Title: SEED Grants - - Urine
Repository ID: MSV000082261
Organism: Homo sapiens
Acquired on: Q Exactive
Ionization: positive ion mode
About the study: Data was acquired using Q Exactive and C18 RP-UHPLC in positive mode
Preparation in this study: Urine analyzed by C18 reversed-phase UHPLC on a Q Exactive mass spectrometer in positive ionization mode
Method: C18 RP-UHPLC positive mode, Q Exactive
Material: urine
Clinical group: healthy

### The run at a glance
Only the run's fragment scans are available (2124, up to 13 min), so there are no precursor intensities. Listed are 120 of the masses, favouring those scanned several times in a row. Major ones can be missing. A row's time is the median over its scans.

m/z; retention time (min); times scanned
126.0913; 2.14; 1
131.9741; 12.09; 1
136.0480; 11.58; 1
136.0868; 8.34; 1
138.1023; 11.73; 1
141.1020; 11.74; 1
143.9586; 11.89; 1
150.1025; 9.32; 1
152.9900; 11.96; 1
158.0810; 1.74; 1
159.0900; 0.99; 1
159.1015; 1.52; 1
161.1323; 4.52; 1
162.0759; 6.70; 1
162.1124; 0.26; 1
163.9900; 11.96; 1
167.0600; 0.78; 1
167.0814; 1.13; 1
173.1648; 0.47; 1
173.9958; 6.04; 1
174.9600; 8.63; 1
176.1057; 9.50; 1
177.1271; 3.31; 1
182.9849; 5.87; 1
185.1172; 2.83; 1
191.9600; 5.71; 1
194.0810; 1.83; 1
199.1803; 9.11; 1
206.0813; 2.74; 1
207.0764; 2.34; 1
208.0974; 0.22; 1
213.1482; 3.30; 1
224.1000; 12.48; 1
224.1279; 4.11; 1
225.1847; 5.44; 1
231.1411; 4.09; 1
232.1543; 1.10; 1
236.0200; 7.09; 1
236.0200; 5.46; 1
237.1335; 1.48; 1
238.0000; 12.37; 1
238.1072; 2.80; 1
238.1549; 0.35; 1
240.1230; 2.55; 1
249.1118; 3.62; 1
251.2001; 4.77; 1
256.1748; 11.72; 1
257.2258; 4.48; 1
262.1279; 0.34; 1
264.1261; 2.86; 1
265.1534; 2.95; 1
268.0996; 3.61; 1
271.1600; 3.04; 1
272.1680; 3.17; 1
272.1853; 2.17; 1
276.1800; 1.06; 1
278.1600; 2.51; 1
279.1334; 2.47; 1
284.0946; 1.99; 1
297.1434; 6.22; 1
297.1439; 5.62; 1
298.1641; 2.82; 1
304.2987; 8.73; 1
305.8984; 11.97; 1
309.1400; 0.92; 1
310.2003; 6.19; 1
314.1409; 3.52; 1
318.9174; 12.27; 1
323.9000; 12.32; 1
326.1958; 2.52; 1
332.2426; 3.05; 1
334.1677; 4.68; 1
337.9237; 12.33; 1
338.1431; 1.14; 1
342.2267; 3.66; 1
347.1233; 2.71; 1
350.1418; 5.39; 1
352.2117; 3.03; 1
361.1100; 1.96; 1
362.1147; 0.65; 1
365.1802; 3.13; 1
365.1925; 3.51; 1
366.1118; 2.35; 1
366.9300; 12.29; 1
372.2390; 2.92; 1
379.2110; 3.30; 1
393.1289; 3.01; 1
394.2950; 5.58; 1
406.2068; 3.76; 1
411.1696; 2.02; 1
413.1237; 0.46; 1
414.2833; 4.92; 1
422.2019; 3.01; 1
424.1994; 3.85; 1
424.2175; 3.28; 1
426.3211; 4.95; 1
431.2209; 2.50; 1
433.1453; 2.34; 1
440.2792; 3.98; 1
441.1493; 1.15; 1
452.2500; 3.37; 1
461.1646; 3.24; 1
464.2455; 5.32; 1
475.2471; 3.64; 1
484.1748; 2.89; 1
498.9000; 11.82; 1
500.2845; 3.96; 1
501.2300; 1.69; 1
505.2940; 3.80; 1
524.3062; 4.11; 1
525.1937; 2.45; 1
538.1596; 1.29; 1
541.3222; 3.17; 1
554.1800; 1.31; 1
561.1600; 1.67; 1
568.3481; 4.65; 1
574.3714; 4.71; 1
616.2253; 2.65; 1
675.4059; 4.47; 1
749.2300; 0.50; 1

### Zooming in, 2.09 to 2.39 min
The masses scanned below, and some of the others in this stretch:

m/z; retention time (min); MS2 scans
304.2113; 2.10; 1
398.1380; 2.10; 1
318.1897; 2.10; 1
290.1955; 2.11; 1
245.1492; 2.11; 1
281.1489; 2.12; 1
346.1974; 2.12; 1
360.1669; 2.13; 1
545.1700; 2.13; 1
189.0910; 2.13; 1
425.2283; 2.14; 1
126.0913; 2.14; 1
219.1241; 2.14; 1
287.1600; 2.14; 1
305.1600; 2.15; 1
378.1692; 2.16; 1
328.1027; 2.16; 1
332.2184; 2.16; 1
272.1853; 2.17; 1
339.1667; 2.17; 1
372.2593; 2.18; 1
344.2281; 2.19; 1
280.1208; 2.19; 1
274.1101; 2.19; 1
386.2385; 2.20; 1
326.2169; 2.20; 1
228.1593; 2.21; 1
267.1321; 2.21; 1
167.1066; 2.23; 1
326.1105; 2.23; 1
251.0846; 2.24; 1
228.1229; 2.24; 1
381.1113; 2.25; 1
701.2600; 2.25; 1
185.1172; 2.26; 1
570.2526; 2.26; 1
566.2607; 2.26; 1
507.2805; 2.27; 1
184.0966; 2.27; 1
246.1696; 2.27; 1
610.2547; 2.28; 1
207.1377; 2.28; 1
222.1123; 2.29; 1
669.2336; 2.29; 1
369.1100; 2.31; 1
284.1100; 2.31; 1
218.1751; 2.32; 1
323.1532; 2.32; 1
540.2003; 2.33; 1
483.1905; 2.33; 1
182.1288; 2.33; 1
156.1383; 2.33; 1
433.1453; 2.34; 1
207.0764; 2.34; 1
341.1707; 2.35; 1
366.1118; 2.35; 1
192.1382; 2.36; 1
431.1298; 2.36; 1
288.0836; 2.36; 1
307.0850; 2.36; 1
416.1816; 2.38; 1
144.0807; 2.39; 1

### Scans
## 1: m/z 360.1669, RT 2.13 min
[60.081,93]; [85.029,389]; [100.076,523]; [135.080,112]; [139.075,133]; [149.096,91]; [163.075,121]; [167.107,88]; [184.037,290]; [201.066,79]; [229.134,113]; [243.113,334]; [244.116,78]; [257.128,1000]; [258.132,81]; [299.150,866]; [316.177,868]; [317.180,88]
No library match. Formula: undetermined. Mass differences fit CO2 to 316.177. By mass alone: 149.096 C10H13O+, 135.080 C9H11O+, 100.076 C5H10NO+, 85.029 C4H5O2+, 60.081 C3H10N+.

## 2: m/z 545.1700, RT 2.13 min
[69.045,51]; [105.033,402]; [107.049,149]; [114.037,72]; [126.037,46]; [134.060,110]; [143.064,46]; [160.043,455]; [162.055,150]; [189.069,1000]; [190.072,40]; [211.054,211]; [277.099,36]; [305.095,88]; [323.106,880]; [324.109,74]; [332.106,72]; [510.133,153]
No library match. Formula: undetermined. Mass differences fit H2O + NH3 to 510.133. By mass alone: 69.045 C3H5N2+.

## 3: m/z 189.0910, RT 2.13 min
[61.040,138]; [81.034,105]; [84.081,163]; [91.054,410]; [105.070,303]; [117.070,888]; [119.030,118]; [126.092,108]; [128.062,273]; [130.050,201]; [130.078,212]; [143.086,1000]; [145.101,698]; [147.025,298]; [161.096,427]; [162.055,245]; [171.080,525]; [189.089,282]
Level 4: C12H13O2+.
Peak assignments: m/z 81.034 C5H5O+; m/z 91.054 C7H7+ loss of C5H6O2; m/z 105.070 C8H9+ loss of C4H4O2; m/z 117.070 C9H9+ loss of C3H4O2; m/z 128.062 C10H8+•; m/z 130.078 C10H10+•; m/z 143.086 C11H11+ loss of CH2O2; m/z 145.101 C11H13+ loss of CO2; m/z 161.096 C11H13O+ loss of CO; m/z 171.080 C12H11O+ loss of H2O

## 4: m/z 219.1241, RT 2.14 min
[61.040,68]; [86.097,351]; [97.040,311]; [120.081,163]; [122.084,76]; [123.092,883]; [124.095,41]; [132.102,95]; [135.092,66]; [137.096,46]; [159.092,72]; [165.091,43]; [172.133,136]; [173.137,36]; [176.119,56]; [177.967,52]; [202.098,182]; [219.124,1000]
Ion formula probably C11H15N4O+. This spectrum alone may not be enough to confirm it. (p = 0.58).
Peak assignments: m/z 86.097 C5H12N+; m/z 97.040 C4H5N2O+; m/z 120.081 C8H10N+ loss of C3H5N3O; m/z 123.092 C7H11N2+ loss of C4H4N2O; m/z 135.092 C8H11N2+ loss of C3H4N2O; m/z 137.096 C9H13O+ loss of C2H2N4; m/z 159.092 C10H11N2+ loss of CH4N2O; m/z 176.119 C10H14N3+ loss of HNCO; m/z 202.098 C11H12N3O+ loss of NH3; m/z 219.124 C11H15N4O+ precursor

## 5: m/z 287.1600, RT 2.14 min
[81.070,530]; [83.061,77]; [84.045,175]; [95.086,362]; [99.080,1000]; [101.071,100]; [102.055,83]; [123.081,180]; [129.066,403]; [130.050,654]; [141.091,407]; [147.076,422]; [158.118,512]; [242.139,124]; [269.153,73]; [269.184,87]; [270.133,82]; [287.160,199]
C13H23N2O5+; most likely C13H22N2O5 as [M+H]+. No structure assigned. (p = 0.95).
Peak assignments: m/z 81.070 C6H9+; m/z 83.061 C4H7N2+; m/z 84.045 C4H6NO+; m/z 95.086 C7H11+; m/z 99.080 C6H11O+; m/z 101.071 C4H9N2O+; m/z 102.055 C4H8NO2+; m/z 123.081 C8H11O+; m/z 129.066 C5H9N2O2+; m/z 130.050 C5H8NO3+; m/z 141.091 C8H13O2+; m/z 147.076 C5H11N2O3+; m/z 158.118 C8H16NO2+; m/z 242.139 C12H20NO4+ loss of CH3NO; m/z 270.133 C13H20NO5+ loss of NH3; m/z 287.160 C13H23N2O5+ precursor

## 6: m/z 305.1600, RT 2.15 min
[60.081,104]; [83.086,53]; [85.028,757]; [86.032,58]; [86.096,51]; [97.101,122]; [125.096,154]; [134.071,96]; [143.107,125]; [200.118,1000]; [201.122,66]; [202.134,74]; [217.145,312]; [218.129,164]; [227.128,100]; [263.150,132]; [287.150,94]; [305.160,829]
Ion C15H21N4O3+; neutral C15H20N4O3, RDBE 8; structure open.
Peak assignments: m/z 60.081 C3H10N+; m/z 83.086 C6H11+; m/z 85.028 C4H5O2+; m/z 86.096 C5H12N+; m/z 97.101 C7H13+; m/z 125.096 C8H13O+; m/z 134.071 C7H8N3+; m/z 143.107 C8H15O2+; m/z 200.118 C12H14N3+; m/z 202.134 C12H16N3+; m/z 217.145 C12H17N4+ loss of C3H4O3; m/z 218.129 C12H16N3O+ loss of C3H5NO2; m/z 227.128 C13H15N4+ loss of C2H6O3; m/z 263.150 C13H19N4O2+ loss of C2H2O; m/z 287.150 C15H19N4O2+ loss of H2O; m/z 305.160 C15H21N4O3+ precursor

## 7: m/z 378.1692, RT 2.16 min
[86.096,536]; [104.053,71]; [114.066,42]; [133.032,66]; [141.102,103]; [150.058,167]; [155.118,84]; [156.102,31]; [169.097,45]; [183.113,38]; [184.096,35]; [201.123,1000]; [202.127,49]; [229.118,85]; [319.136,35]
[M+H]+ of C15H27N3O6S; a weak lead is Asp-Leu-Met, CSCCC(NC(=O)C(CC(C)C)NC(=O)C(N)CC(=O)O)C(=O)O or something close to it. (p = 0.52). Likely class: Polypeptides.
Peak assignments: m/z 86.096 C5H12N+; m/z 104.053 C4H10NS+; m/z 114.066 C4H8N3O+; m/z 133.032 C5H9O2S+; m/z 141.102 C7H13N2O+; m/z 150.058 C5H12NO2S+; m/z 155.118 C8H15N2O+; m/z 169.097 C8H13N2O2+; m/z 201.123 C9H17N2O3+; m/z 229.118 C10H17N2O4+
Candidates for C15H27N3O6S [M+H]+, with the chance of each: Asp-Leu-Met, CSCCC(NC(=O)C(CC(C)C)NC(=O)C(N)CC(=O)O)C(=O)O, p=0.18; Asp-Ile-Met, CCC(C)C(NC(=O)C(N)CC(=O)O)C(=O)NC(CCSC)C(=O)O, p=0.05; none of these, p=0.77

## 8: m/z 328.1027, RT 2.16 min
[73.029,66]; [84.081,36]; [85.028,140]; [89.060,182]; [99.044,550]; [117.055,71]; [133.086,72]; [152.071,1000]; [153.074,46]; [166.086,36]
Likely Acetaminophen glucuronide, CC(=O)Nc1ccc(OC2OC(C(=O)O)C(O)C(O)C2O)cc1 or a close isomer (C14H17NO8, [M+H]+). (p = 0.71).
Peak assignments: m/z 73.029 C3H5O2+; m/z 85.028 C4H5O2+; m/z 89.060 C4H9O2+; m/z 99.044 C5H7O2+; m/z 117.055 C5H9O3+; m/z 133.086 C6H13O3+; m/z 152.071 C8H10NO2+

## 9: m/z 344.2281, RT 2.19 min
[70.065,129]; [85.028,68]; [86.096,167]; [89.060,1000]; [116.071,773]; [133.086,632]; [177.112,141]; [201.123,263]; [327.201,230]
The ion is C14H34NO8+. (p = 1.00).
Peak assignments: m/z 85.028 C4H5O2+; m/z 89.060 C4H9O2+; m/z 133.086 C6H13O3+; m/z 177.112 C8H17O4+; m/z 327.201 C14H31O8+ loss of NH3

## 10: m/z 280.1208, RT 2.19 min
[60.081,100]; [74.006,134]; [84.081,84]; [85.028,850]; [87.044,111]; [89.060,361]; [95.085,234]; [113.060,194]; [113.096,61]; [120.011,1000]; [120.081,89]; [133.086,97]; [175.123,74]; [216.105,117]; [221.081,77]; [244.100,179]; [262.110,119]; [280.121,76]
C11H22NO5S+; most likely C11H21NO5S as [M+H]+. No structure assigned. (p = 0.87).
Peak assignments: m/z 60.081 C3H10N+; m/z 74.006 C2H4NS+; m/z 84.081 C5H10N+; m/z 85.028 C4H5O2+; m/z 87.044 C4H7O2+; m/z 89.060 C4H9O2+; m/z 95.085 C7H11+; m/z 113.060 C6H9O2+; m/z 113.096 C7H13O+; m/z 120.011 C3H6NO2S+; m/z 120.081 C8H10N+; m/z 133.086 C6H13O3+; m/z 216.105 C10H18NO2S+ loss of CH2O2 + H2O; m/z 244.100 C11H18NO3S+ loss of 2 H2O; m/z 262.110 C11H20NO4S+ loss of H2O; m/z 280.121 C11H22NO5S+ precursor
Candidates for C11H21NO5S [M+H]+, with the chance of each: CCCCCC(O)C(SCC(N)C(=O)O)C(=O)O (in silico), p=0.15; none of these, p=0.85

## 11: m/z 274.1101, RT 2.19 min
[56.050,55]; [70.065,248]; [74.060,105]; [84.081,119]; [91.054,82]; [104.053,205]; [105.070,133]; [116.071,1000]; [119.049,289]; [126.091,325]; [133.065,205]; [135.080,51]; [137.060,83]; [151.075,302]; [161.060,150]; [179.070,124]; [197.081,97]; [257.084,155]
Ion formula probably C12H20NO4S+. (p = 0.73).
Peak assignments: m/z 56.050 C3H6N+; m/z 70.065 C4H8N+; m/z 74.060 C3H8NO+; m/z 84.081 C5H10N+; m/z 91.054 C7H7+; m/z 104.053 C4H10NS+; m/z 105.070 C8H9+; m/z 116.071 C5H10NO2+; m/z 119.049 C8H7O+; m/z 126.091 C7H12NO+; m/z 133.065 C9H9O+; m/z 135.080 C9H11O+; m/z 137.060 C8H9O2+; m/z 151.075 C9H11O2+; m/z 161.060 C10H9O2+; m/z 179.070 C10H11O3+; m/z 197.081 C10H13O4+ loss of C2H7NS; m/z 257.084 C12H17O4S+ loss of NH3

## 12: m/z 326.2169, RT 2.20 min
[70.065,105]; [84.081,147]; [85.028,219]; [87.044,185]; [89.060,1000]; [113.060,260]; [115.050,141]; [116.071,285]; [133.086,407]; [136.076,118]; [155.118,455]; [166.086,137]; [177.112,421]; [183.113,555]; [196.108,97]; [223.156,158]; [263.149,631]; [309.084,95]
The ion is C14H32NO7+. This ion alone may not settle the call. (p = 0.95).
Peak assignments: m/z 70.065 C4H8N+; m/z 84.081 C5H10N+; m/z 85.028 C4H5O2+; m/z 87.044 C4H7O2+; m/z 89.060 C4H9O2+; m/z 113.060 C6H9O2+; m/z 116.071 C5H10NO2+; m/z 133.086 C6H13O3+; m/z 136.076 C8H10NO+; m/z 166.086 C9H12NO2+; m/z 177.112 C8H17O4+; m/z 223.156 C13H21NO2+•; m/z 263.149 C12H23O6+

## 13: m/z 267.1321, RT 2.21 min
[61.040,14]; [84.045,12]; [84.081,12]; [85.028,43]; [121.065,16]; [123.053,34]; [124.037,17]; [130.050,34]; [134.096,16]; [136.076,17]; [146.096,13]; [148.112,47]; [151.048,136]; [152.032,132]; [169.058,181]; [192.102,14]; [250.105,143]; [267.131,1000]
The ion is C11H20N2NaO4+. (p = 1.00).
Peak assignments: m/z 84.045 C4H6NO+; m/z 84.081 C5H10N+; m/z 85.028 C4H5O2+; m/z 121.065 C8H9O+; m/z 123.053 C4H8N2NaO+; m/z 124.037 C4H7NNaO2+; m/z 130.050 C5H8NO3+; m/z 134.096 C9H12N+; m/z 136.076 C8H10NO+; m/z 146.096 C10H12N+; m/z 148.112 C10H14N+; m/z 151.048 C5H8N2NaO2+; m/z 152.032 C5H7NNaO3+; m/z 169.058 C5H10N2NaO3+ loss of C6H10O; m/z 192.102 C11H14NO2+; m/z 250.105 C11H17NNaO4+ loss of NH3; m/z 267.131 C11H20N2NaO4+ precursor

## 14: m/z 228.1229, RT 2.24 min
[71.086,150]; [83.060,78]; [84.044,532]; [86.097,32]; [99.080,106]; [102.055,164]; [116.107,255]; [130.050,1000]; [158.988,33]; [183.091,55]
The ion is C11H18NO4+. (p = 1.00).
Peak assignments: m/z 71.086 C5H11+; m/z 84.044 C4H6NO+; m/z 99.080 C6H11O+; m/z 102.055 C4H8NO2+; m/z 116.107 C6H14NO+; m/z 130.050 C5H8NO3+ loss of C6H10O

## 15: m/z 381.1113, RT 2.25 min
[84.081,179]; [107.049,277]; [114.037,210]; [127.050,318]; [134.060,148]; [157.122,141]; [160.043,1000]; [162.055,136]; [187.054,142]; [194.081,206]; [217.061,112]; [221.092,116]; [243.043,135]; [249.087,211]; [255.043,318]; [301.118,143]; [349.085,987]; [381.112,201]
C17H21N2O6S+; most likely C17H20N2O6S as [M+H]+. No structure assigned. (p = 0.98).
Peak assignments: m/z 84.081 C5H10N+; m/z 107.049 C7H7O+; m/z 114.037 C5H8NS+; m/z 127.050 C5H7N2O2+; m/z 134.060 C8H8NO+; m/z 157.122 C9H17O2+; m/z 160.043 C6H10NO2S+; m/z 162.055 C9H8NO2+; m/z 194.081 C10H12NO3+; m/z 217.061 C11H9N2O3+; m/z 221.092 C11H13N2O3+; m/z 243.043 C9H11N2O4S+; m/z 249.087 C12H13N2O4+; m/z 255.043 C10H11N2O4S+; m/z 301.118 C16H17N2O4+ loss of CH4O2S; m/z 349.085 C16H17N2O5S+ loss of CH4O; m/z 381.112 C17H21N2O6S+ precursor
Candidates for C17H20N2O6S [M+H]+, with the chance of each: COC1(NC(=O)COc2ccccc2)C(=O)N2C(C(=O)O)C(C)(C)SC21, p=0.13; none of these, p=0.87

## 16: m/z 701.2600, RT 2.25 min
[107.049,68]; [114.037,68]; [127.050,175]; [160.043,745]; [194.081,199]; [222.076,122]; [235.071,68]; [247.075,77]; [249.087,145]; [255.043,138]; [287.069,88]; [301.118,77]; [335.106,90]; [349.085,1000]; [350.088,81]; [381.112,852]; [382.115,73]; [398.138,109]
Best formula C28H45NO14S2 as [M+NH4]+; not identified further.
Peak assignments: m/z 107.049 C7H7O+; m/z 114.037 C5H8NS+; m/z 127.050 C5H7N2O2+; m/z 160.043 C6H10NO2S+; m/z 194.081 C10H12NO3+; m/z 222.076 C11H12NO4+; m/z 235.071 C11H11N2O4+; m/z 249.087 C12H13N2O4+; m/z 301.118 C16H17N2O4+; m/z 398.138 C19H26O7S+•

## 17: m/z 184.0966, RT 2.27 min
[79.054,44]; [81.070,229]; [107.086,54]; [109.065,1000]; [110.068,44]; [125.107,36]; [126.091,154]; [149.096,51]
C9H14NO3+; most likely C9H13NO3 as [M+H]+. No structure assigned. (p = 0.71).
Peak assignments: m/z 79.054 C6H7+; m/z 81.070 C6H9+; m/z 107.086 C8H11+ loss of CH3NO3; m/z 109.065 C7H9O+ loss of C2H5NO2; m/z 126.091 C7H12NO+ loss of C2H2O2

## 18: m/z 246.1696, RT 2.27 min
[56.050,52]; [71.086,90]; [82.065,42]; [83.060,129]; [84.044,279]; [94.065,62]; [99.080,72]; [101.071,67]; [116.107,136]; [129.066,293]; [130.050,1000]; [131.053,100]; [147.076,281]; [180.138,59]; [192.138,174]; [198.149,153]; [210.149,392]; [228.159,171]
The ion is C12H24NO4+. (p = 0.99).
Peak assignments: m/z 56.050 C3H6N+; m/z 71.086 C5H11+; m/z 82.065 C5H8N+; m/z 84.044 C4H6NO+; m/z 94.065 C6H8N+; m/z 99.080 C6H11O+; m/z 116.107 C6H14NO+; m/z 130.050 C5H8NO3+; m/z 180.138 C11H18NO+; m/z 192.138 C12H18NO+ loss of 3 H2O; m/z 198.149 C11H20NO2+ loss of CH4O2; m/z 210.149 C12H20NO2+ loss of 2 H2O; m/z 228.159 C12H22NO3+ loss of H2O

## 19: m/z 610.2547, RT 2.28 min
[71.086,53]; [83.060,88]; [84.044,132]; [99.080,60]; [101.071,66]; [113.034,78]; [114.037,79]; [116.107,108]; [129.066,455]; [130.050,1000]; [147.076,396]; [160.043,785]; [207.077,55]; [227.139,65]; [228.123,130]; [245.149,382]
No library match. Formula: undetermined. By mass alone: 147.076 C5H11N2O3+, 130.050 C5H8NO3+, 129.066 C5H9N2O2+, 116.107 C6H14NO+, 113.034 C4H5N2O2+, 101.071 C4H9N2O+, 84.044 C4H6NO+, 83.060 C4H7N2+, 71.086 C5H11+.

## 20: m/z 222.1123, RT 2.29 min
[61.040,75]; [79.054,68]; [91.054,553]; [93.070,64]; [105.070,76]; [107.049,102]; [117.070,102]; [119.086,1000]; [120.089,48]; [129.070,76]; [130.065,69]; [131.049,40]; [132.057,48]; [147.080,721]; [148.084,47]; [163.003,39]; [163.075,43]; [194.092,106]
The ion is C12H16NO3+. (p = 1.00).
Peak assignments: m/z 79.054 C6H7+; m/z 91.054 C7H7+; m/z 93.070 C7H9+; m/z 105.070 C8H9+; m/z 107.049 C7H7O+; m/z 117.070 C9H9+; m/z 119.086 C9H11+; m/z 129.070 C10H9+ loss of C2H7NO3; m/z 130.065 C9H8N+ loss of C3H8O3; m/z 147.080 C10H11O+ loss of C2H5NO2; m/z 163.075 C10H11O2+ loss of C2H5NO

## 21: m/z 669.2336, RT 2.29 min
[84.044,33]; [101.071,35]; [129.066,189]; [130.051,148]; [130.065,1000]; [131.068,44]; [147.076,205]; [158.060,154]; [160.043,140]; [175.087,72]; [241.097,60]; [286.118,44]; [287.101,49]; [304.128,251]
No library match. Formula: undetermined. By mass alone: 147.076 C5H11N2O3+, 130.065 C9H8N+, 130.051 C5H8NO3+, 129.066 C5H9N2O2+.

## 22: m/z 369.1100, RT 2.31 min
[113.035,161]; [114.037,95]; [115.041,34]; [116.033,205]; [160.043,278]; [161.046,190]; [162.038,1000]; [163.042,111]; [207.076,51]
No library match. Tentative formulas, best first: C16H21N2O6S+, score 0.10. By mass alone: 113.035 C4H5N2O2+.

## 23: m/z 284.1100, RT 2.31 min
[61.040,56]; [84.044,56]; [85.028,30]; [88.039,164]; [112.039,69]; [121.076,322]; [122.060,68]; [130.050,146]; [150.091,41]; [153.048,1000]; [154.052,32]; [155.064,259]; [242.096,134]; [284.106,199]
Ion formula probably C11H19NNaO6+. This ion alone may not settle the call. Much of the strong signal is not assigned to this ion.

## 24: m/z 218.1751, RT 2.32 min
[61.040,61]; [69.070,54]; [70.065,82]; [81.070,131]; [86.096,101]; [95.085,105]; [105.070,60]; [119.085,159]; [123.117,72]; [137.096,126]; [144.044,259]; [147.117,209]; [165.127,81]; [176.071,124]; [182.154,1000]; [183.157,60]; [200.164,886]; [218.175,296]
C11H24NO3+; most likely C11H23NO3 as [M+H]+. No structure assigned. (p = 0.84).
Peak assignments: m/z 69.070 C5H9+; m/z 70.065 C4H8N+; m/z 81.070 C6H9+; m/z 86.096 C5H12N+; m/z 95.085 C7H11+; m/z 105.070 C8H9+; m/z 119.085 C9H11+; m/z 123.117 C9H15+; m/z 137.096 C9H13O+; m/z 147.117 C11H15+; m/z 165.127 C11H17O+ loss of 2 H2O + NH3; m/z 182.154 C11H20NO+ loss of 2 H2O; m/z 200.164 C11H22NO2+ loss of H2O; m/z 218.175 C11H24NO3+ precursor
Candidates for C11H23NO3 [M+H]+, with the chance of each: 11-amino-10-hydroxyundecanoic acid, NCC(O)CCCCCCCCC(=O)O, p=0.15; 11-amino-6-hydroxyundecanoic acid, NCCCCCC(O)CCCCC(=O)O, p=0.07; none of these, p=0.78

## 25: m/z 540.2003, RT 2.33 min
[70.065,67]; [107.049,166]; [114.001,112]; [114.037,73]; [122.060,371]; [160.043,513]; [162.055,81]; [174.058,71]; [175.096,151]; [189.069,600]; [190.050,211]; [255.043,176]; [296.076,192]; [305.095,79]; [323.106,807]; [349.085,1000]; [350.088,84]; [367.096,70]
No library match. Tentative formulas, best first: C24H34N3O9S+, score 0.09. By mass alone: 70.065 C4H8N+.

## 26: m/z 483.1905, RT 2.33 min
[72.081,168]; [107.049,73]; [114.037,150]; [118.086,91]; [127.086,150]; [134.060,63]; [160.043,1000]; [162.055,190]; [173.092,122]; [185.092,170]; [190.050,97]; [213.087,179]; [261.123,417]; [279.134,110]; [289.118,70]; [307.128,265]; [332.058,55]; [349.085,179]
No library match. Tentative formulas, best first: C21H31N4O7S+, score 0.10. By mass alone: 173.092 C7H13N2O3+, 118.086 C5H12NO2+, 72.081 C4H10N+.

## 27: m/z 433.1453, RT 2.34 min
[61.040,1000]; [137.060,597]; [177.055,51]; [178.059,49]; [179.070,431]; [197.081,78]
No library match. Tentative formulas, best first: C17H25N2O11+, score 0.57. Top candidate: [M+H]+ of C17H24N2O11. Under C17H25N2O11+: fragments: 197.081 C10H13O4+, 179.070 C10H11O3+, 177.055 C10H9O3+, 137.060 C8H9O2+.

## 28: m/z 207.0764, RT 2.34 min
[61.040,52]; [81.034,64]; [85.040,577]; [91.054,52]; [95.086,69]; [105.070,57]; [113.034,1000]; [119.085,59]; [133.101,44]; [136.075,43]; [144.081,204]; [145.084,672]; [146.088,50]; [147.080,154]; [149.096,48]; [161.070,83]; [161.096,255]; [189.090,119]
Ion formula probably C10H11N2O3+. (p = 0.59).
Peak assignments: m/z 81.034 C5H5O+; m/z 85.040 C3H5N2O+; m/z 91.054 C7H7+; m/z 95.086 C7H11+; m/z 105.070 C8H9+; m/z 113.034 C4H5N2O2+ loss of C6H6O; m/z 119.085 C9H11+ loss of CN2O3; m/z 136.075 C8H10NO+ loss of C2HNO2; m/z 161.070 C9H9N2O+ loss of CH2O2

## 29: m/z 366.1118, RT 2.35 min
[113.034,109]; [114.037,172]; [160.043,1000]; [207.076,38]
C16H20N3O5S+; most likely C16H19N3O5S as [M+H]+. No structure assigned. (p = 0.99). Likely class: Peptidomimetics.
Peak assignments: m/z 113.034 C4H5N2O2+; m/z 114.037 C5H8NS+; m/z 160.043 C6H10NO2S+
Candidates for C16H19N3O5S [M+H]+, with the chance of each: amoxicillin diketopiperazine, CC1(C)SC(C2NC(=O)C(c3ccc(O)cc3)NC2=O)NC1C(=O)O, p=0.18; none of these, p=0.82

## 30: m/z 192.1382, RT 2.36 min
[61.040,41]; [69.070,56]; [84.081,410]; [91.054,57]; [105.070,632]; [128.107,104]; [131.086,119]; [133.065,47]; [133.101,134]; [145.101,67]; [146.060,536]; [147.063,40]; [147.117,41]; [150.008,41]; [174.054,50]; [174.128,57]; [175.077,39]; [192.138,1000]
The ion is C12H18NO+. (p = 0.99).
Peak assignments: m/z 69.070 C5H9+; m/z 84.081 C5H10N+; m/z 91.054 C7H7+; m/z 105.070 C8H9+ loss of C4H9NO; m/z 128.107 C7H14NO+ loss of C5H4; m/z 131.086 C10H11+ loss of C2H7NO; m/z 133.065 C9H9O+ loss of C3H9N; m/z 133.101 C10H13+ loss of C2H5NO; m/z 145.101 C11H13+ loss of CH5NO; m/z 147.117 C11H15+ loss of CH3NO; m/z 174.128 C12H16N+ loss of H2O; m/z 192.138 C12H18NO+ precursor

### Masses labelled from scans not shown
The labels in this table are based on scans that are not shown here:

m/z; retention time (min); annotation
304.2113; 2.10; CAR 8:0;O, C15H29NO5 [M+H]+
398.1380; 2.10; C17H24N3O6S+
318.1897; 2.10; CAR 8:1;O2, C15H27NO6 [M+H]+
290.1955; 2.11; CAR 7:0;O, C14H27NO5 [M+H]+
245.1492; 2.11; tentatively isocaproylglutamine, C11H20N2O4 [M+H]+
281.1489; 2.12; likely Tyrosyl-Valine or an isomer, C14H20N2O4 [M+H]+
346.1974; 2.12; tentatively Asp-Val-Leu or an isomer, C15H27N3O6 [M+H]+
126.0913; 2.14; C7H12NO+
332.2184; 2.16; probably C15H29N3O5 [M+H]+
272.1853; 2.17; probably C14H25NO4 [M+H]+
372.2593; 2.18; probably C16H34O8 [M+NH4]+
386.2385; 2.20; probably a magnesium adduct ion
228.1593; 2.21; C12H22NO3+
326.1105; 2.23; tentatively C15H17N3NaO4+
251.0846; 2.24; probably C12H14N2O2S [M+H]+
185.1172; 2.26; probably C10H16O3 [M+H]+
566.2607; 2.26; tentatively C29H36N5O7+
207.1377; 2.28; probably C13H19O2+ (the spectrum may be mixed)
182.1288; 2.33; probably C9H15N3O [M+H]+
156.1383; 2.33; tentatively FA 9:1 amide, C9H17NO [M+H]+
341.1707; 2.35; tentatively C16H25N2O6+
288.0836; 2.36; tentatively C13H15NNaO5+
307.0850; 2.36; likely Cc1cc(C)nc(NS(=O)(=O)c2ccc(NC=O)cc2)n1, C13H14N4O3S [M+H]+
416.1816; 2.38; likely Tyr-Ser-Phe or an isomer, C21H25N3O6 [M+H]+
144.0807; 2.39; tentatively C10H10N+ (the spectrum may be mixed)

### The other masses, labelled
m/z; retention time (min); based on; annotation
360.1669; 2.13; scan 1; no label
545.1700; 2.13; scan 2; no label
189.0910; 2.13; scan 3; C12H13O2+
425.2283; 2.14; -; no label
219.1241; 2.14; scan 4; tentatively C11H15N4O+
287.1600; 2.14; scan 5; probably C13H22N2O5 [M+H]+
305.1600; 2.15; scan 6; C15H21N4O3+
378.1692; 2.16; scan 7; tentatively Asp-Leu-Met or an isomer, C15H27N3O6S [M+H]+
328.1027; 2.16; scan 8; likely Acetaminophen glucuronide or an isomer, C14H17NO8 [M+H]+
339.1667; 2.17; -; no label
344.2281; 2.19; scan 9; C14H34NO8+
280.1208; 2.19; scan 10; probably C11H21NO5S [M+H]+
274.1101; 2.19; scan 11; tentatively C12H20NO4S+
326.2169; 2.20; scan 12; probably C14H32NO7+
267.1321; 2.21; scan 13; C11H20N2NaO4+
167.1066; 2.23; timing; probably [M+H-H2O]+ of the molecule that gives 185.1172 (C10H16O3)
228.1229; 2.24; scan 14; C11H18NO4+
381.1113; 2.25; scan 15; probably C17H20N2O6S [M+H]+
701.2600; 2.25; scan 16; probably C28H45NO14S2 [M+NH4]+
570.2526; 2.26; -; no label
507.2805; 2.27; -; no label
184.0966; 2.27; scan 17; probably C9H13NO3 [M+H]+
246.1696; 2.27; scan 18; C12H24NO4+
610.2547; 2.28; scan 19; no label
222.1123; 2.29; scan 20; C12H16NO3+
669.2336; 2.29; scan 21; no label
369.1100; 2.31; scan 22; no label
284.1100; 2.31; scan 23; tentatively C11H19NNaO6+ (the spectrum may be mixed)
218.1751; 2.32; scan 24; probably C11H23NO3 [M+H]+
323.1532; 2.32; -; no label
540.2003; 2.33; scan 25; no label
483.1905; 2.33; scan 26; no label
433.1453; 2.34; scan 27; no label
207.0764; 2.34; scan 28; tentatively C10H11N2O3+
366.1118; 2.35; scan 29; probably C16H19N3O5S [M+H]+
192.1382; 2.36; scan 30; C12H18NO+
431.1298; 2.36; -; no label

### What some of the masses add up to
- At 2.26 min, 2 masses probably come from one molecule, C10H16O3: 185.1172 [M+H]+ and 167.1066 [M+H-H2O]+.